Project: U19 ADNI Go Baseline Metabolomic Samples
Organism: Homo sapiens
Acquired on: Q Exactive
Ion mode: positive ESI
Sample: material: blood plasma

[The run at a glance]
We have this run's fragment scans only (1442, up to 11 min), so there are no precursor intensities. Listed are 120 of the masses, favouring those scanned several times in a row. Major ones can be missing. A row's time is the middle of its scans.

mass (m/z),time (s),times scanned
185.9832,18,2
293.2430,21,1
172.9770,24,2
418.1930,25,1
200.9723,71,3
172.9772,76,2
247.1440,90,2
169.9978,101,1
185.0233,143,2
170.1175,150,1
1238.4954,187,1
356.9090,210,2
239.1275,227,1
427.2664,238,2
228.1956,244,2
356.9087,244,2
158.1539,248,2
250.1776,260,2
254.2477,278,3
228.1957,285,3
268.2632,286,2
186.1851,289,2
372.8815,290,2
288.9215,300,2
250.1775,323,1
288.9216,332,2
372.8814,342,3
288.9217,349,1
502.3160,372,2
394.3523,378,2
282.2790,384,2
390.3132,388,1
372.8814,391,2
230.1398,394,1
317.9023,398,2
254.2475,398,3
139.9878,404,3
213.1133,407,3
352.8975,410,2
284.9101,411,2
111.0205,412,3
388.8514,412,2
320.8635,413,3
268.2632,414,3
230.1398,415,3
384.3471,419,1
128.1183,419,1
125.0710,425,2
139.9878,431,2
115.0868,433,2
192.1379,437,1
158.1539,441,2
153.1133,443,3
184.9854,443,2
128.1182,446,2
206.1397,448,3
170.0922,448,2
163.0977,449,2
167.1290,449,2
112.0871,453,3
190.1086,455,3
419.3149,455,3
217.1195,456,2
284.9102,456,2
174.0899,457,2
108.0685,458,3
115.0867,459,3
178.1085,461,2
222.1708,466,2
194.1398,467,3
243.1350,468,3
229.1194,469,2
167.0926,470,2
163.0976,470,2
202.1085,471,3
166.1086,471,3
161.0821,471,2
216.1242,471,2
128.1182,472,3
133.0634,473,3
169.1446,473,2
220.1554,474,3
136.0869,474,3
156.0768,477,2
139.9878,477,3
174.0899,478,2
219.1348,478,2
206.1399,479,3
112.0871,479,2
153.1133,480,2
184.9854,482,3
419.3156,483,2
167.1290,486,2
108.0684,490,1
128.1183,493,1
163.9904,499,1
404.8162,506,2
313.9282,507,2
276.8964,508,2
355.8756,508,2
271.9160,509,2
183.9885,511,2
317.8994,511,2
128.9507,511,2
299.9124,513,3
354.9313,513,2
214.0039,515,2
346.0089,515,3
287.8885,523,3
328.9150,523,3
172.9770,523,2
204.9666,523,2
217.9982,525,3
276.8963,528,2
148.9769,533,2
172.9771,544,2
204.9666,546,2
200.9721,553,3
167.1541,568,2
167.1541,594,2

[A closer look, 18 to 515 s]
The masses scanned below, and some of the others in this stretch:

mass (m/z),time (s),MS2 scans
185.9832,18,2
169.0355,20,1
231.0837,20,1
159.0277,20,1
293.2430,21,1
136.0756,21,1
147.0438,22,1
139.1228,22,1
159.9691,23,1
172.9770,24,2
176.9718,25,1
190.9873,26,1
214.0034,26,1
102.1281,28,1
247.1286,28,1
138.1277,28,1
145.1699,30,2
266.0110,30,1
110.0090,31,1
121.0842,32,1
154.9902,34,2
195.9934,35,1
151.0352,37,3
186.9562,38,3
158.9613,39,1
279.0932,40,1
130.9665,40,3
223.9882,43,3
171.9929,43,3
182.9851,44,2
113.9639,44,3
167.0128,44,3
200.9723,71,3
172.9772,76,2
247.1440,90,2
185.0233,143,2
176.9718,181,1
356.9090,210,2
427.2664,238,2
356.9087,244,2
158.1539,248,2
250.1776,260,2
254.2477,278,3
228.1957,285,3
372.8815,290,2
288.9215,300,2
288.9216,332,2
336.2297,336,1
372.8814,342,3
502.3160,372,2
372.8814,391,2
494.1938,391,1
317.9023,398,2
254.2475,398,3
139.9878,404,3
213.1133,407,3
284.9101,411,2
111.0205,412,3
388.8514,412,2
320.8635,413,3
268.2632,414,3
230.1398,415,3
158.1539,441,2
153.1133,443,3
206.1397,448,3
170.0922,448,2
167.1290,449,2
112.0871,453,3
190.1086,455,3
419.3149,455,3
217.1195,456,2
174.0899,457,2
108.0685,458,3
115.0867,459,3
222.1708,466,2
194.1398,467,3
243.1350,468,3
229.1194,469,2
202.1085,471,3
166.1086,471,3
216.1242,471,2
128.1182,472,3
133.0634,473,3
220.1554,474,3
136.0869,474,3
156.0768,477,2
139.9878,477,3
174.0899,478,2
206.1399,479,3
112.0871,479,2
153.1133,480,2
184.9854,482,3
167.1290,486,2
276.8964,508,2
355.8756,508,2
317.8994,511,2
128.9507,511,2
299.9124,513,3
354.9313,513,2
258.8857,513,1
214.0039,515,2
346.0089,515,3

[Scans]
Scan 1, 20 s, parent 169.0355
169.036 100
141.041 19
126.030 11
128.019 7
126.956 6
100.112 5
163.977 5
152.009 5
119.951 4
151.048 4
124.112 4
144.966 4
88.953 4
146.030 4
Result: [M+H]+ of C5H4N4O3; a weak lead is Uric acid, O=c1[nH]c(=O)c2[nH]c(O)nc2[nH]1 or something close to it.

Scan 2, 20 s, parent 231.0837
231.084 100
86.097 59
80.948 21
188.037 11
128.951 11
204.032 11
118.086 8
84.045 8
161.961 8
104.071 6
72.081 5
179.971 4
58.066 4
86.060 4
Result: Small ions: 86.060 C4H8NO+, 84.045 C4H6NO+.

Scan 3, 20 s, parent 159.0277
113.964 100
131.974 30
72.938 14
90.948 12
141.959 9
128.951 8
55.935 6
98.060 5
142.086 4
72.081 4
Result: Reads as inorganic or metal-containing ion. (p = 0.80)

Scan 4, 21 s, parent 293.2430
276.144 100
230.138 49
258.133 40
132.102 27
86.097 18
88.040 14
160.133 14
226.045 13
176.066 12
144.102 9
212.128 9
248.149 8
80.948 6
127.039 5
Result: Small ions: 160.133 C8H18NO2+, 132.102 C6H14NO2+, 88.040 C3H6NO2+, 86.097 C5H12N+.

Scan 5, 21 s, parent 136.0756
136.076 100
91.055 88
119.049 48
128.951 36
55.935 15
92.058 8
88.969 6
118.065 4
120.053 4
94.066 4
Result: The ion is C8H10NO+. A better scan would help confirm this. (p = 0.98).
Annotated peaks: m/z 91.055 C7H7+ (loss of CH3NO); m/z 94.066 C6H8N+ (loss of C2H2O); m/z 118.065 C8H8N+ (loss of H2O); m/z 119.049 C8H7O+ (loss of NH3); m/z 136.076 C8H10NO+ precursor

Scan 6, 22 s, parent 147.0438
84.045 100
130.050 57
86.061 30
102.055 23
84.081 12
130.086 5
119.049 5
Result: Small ions: 86.061 C4H8NO+, 84.081 C5H10N+, 84.045 C4H6NO+.

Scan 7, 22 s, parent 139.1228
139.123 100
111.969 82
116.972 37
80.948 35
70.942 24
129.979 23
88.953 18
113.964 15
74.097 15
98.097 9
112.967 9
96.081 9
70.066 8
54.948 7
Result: Best ion formula, uncertain: C8H15N2+. This spectrum alone may not be enough to confirm it. Some main peaks are unassigned, so the spectrum may be mixed.

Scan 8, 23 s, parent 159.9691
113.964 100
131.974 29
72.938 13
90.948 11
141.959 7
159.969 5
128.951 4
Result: Reads as inorganic or metal-containing ion. (p = 0.80)

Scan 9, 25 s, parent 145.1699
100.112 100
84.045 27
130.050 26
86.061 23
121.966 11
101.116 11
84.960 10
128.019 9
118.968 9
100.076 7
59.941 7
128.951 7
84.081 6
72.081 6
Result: Likely formula C8H20N2 ([M+H]+, ion C8H21N2+). (p = 0.87). Class: Organonitrogen compounds.
Annotated peaks: m/z 72.081 C4H10N+ (loss of C4H11N); m/z 100.112 C6H14N+ (loss of C2H7N)

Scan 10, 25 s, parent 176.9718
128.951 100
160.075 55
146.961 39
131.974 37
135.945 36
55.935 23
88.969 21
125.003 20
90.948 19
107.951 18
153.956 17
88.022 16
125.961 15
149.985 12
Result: Reads as inorganic or metal-containing ion. (p = 0.80)

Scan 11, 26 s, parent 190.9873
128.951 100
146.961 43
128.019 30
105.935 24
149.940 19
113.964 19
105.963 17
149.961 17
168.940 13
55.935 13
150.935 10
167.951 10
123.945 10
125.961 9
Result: Reads as inorganic or metal-containing ion. (p = 0.80)

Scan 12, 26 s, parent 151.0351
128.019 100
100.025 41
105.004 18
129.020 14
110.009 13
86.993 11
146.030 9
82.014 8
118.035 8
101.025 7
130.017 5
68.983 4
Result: Likely magnesium adduct ion: MgC5H7N2O2+. (p = 0.79)

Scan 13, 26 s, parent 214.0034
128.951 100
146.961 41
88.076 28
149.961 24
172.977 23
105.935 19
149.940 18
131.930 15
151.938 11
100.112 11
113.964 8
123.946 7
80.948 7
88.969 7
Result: Reads as inorganic or metal-containing ion. (p = 0.80)

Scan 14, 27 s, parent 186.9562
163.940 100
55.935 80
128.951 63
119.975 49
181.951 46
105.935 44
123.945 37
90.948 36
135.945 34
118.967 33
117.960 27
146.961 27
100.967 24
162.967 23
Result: Reads as inorganic or metal-containing ion. (p = 0.80)

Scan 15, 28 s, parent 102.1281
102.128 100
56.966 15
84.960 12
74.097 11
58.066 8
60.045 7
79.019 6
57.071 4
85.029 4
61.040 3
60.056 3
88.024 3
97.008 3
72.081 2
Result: Best ion formula, uncertain: C6H16N+.

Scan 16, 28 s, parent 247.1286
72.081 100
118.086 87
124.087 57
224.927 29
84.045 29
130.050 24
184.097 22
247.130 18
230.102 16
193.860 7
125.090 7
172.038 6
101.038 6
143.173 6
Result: [M+H]+ of C10H18N2O5; best candidate, uncertain: gamma-glutamylvaline, CC(C)C(NC(=O)CCC(N)C(=O)O)C(=O)O. (p = 0.67). Class: Carboxylic acids and derivatives.
Annotated peaks: m/z 72.081 C4H10N+ (loss of C6H9NO5); m/z 84.045 C4H6NO+ (loss of C6H13NO4); m/z 101.038 C8H5+; m/z 118.086 C5H12NO2+ (loss of C5H7NO3); m/z 130.050 C5H8NO3+ (loss of C5H11NO2); m/z 184.097 C9H14NO3+ (loss of CH5NO2); m/z 230.102 C10H16NO5+ (loss of NH3); m/z 247.130 C10H19N2O5+ precursor
Possible structures for C10H18N2O5 [M+H]+ (probability): 67% gamma-glutamylvaline, CC(C)C(NC(=O)CCC(N)C(=O)O)C(=O)O; 4% 2-amino-5-[[(1S)-1-carboxybutyl]amino]-5-oxopentanoic acid, CCCC(NC(=O)CCC(N)C(=O)O)C(=O)O; 29% not listed

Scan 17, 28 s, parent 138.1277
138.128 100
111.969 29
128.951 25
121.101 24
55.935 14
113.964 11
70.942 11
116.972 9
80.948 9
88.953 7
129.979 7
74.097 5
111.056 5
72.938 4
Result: The ion is C9H16N+.

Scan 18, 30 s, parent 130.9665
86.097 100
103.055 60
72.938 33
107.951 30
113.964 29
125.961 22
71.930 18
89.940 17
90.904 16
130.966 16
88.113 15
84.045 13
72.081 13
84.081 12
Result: Likely iron adduct ion: FeC2H5NO2+. (p = 0.97)

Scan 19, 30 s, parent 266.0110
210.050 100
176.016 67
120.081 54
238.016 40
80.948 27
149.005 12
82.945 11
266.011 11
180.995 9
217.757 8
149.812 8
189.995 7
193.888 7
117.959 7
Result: Likely iron adduct ion: FeC10H12NO4+. A better scan would help confirm this. (p = 0.72)

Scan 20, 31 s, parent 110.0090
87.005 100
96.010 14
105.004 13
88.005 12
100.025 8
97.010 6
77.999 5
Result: Likely magnesium adduct ion: MgC3H4NO2+. (p = 0.94)

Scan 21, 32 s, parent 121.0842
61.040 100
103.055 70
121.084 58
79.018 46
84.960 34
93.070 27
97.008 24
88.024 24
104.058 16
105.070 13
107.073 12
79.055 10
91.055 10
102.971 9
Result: The ion is C8H10N+. The selected precursor is its M+1 isotope peak.

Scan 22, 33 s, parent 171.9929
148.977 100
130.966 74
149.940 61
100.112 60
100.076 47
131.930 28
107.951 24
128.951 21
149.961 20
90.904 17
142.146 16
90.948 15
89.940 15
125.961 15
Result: Reads as inorganic or metal-containing ion. (p = 0.80)

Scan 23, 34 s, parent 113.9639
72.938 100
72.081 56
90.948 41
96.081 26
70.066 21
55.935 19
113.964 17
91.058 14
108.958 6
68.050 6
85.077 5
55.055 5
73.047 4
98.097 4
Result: Likely iron adduct ion: FeC2H4NO+. A better scan would help confirm this. (p = 0.95)

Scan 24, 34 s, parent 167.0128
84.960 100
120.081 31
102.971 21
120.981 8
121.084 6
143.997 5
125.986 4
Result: Likely calcium adduct ion: CaC5H7N2O2+. (p = 0.86)

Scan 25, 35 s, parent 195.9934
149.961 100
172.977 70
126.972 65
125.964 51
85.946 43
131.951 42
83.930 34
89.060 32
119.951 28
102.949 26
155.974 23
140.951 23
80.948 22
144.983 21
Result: Reads as inorganic or metal-containing ion. (p = 0.80)

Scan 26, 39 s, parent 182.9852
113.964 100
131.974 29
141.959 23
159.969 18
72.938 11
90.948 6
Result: Reads as inorganic or metal-containing ion. (p = 0.80)

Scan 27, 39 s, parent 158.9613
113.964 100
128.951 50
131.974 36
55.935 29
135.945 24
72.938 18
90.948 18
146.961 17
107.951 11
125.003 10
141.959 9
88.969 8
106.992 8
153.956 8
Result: Reads as inorganic or metal-containing ion. (p = 0.80)

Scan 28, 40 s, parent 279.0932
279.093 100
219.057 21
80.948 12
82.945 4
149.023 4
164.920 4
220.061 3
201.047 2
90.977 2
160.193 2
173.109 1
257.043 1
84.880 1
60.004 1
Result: Best ion formula, uncertain: C18H16OP+. A better scan would help confirm this.

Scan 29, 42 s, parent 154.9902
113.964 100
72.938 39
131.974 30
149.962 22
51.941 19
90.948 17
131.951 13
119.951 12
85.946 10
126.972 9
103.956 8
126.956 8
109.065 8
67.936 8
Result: Reads as inorganic or metal-containing ion. (p = 0.80)

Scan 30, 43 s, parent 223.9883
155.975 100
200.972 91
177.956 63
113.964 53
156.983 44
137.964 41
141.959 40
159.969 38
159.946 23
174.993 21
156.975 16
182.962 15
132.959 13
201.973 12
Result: Reads as inorganic or metal-containing ion. (p = 0.80)

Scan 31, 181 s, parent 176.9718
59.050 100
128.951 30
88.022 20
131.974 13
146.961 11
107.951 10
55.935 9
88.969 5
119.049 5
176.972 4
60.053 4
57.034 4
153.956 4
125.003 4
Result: Likely iron adduct ion: FeC3H7NO4+. (p = 0.91)

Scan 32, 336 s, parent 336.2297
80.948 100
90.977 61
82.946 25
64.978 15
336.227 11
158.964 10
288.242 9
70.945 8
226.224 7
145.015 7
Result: Best ion formula, uncertain: C18H35KNO2+. Another ion of the same compound would help confirm this. Some main peaks are unassigned, so the spectrum may be mixed.

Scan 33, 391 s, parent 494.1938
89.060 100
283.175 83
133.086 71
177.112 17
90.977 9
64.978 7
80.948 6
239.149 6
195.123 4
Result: Small ions: 133.086 C6H13O3+, 89.060 C4H9O2+. Tentative formulas, best first: C24H33NO8P+, score 0.43.

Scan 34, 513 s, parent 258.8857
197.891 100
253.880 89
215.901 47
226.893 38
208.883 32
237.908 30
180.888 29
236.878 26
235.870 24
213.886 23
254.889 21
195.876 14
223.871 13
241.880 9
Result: Reads as inorganic or metal-containing ion. (p = 0.80)

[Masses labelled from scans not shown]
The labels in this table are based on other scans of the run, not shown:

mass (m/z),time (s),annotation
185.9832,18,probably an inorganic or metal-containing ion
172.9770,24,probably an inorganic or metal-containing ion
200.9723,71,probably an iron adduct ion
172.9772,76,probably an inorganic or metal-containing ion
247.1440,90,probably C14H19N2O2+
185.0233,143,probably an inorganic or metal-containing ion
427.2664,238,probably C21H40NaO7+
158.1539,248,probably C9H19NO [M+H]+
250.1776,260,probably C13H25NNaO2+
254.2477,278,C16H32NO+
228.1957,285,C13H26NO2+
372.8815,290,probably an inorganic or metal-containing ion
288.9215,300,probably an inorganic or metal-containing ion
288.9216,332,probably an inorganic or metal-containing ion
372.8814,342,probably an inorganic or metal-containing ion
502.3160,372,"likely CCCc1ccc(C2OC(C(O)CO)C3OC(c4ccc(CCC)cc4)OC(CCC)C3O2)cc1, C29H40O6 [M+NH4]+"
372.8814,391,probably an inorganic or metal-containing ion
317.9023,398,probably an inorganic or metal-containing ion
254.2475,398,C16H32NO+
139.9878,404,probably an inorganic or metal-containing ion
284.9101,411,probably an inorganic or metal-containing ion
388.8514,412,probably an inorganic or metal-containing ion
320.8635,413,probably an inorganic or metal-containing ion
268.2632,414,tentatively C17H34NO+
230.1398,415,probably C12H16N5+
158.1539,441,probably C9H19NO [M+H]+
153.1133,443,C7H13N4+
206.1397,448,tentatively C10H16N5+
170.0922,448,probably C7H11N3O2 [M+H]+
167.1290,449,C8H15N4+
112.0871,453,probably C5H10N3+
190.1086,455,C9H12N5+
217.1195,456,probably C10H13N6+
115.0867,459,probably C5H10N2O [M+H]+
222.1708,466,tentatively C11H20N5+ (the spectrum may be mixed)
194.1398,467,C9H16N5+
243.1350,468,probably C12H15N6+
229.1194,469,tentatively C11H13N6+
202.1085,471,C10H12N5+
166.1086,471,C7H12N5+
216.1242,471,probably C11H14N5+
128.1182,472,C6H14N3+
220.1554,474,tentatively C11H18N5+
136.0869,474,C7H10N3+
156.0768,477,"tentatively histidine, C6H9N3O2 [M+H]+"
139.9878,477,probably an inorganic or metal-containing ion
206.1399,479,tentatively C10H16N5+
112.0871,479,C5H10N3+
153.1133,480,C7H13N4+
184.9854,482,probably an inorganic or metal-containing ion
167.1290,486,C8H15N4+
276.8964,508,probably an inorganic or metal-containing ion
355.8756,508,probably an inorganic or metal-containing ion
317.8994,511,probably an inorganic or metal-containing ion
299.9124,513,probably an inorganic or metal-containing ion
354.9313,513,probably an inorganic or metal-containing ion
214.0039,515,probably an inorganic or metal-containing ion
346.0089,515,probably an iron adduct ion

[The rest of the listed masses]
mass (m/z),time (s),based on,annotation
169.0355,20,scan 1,"tentatively Uric acid or an isomer, C5H4N4O3 [M+H]+"
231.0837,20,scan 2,unknown
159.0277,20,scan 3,probably an inorganic or metal-containing ion
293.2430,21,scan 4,unknown
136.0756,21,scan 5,probably C8H10NO+
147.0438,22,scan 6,unknown
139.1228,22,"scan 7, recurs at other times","tentatively C8H15N2+ (the spectrum may be mixed) (perhaps background, or a peak's tail)"
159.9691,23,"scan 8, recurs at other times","probably an inorganic or metal-containing ion (perhaps background, or a peak's tail)"
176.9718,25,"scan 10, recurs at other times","probably an inorganic or metal-containing ion (perhaps background, or a peak's tail)"
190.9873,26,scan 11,probably an inorganic or metal-containing ion
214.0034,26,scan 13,probably an inorganic or metal-containing ion
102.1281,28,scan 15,tentatively C6H16N+
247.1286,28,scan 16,"tentatively gamma-glutamylvaline, C10H18N2O5 [M+H]+"
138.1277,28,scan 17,probably C9H16N+
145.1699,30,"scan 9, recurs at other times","probably C8H20N2 [M+H]+ (perhaps background, or a peak's tail)"
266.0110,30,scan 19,probably an iron adduct ion
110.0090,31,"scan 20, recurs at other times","probably a magnesium adduct ion (perhaps background, or a peak's tail)"
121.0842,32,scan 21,perhaps an isotope peak of C8H10N+
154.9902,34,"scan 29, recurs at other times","probably an inorganic or metal-containing ion (perhaps background, or a peak's tail)"
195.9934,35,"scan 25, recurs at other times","probably an inorganic or metal-containing ion (perhaps background, or a peak's tail)"
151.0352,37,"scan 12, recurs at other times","probably a magnesium adduct ion (perhaps background, or a peak's tail)"
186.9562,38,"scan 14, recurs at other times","probably an inorganic or metal-containing ion (perhaps background, or a peak's tail)"
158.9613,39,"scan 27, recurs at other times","probably an inorganic or metal-containing ion (perhaps background, or a peak's tail)"
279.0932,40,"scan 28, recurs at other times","tentatively C18H16OP+ (perhaps background, or a peak's tail)"
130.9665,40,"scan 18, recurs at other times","probably an iron adduct ion (perhaps background, or a peak's tail)"
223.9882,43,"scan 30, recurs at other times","probably an inorganic or metal-containing ion (perhaps background, or a peak's tail)"
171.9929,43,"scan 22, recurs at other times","probably an inorganic or metal-containing ion (perhaps background, or a peak's tail)"
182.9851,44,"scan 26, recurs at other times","probably an inorganic or metal-containing ion (perhaps background, or a peak's tail)"
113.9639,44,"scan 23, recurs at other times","probably an iron adduct ion (perhaps background, or a peak's tail)"
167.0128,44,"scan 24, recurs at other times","probably a calcium adduct ion (perhaps background, or a peak's tail)"
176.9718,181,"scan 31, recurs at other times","probably an iron adduct ion (perhaps background, or a peak's tail)"
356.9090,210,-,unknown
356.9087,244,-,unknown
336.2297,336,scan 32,tentatively C18H35KNO2+ (the spectrum may be mixed)
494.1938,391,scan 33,unknown
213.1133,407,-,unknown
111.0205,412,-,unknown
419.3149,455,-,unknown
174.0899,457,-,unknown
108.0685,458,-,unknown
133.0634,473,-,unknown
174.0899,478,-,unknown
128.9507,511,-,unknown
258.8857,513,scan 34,probably an inorganic or metal-containing ion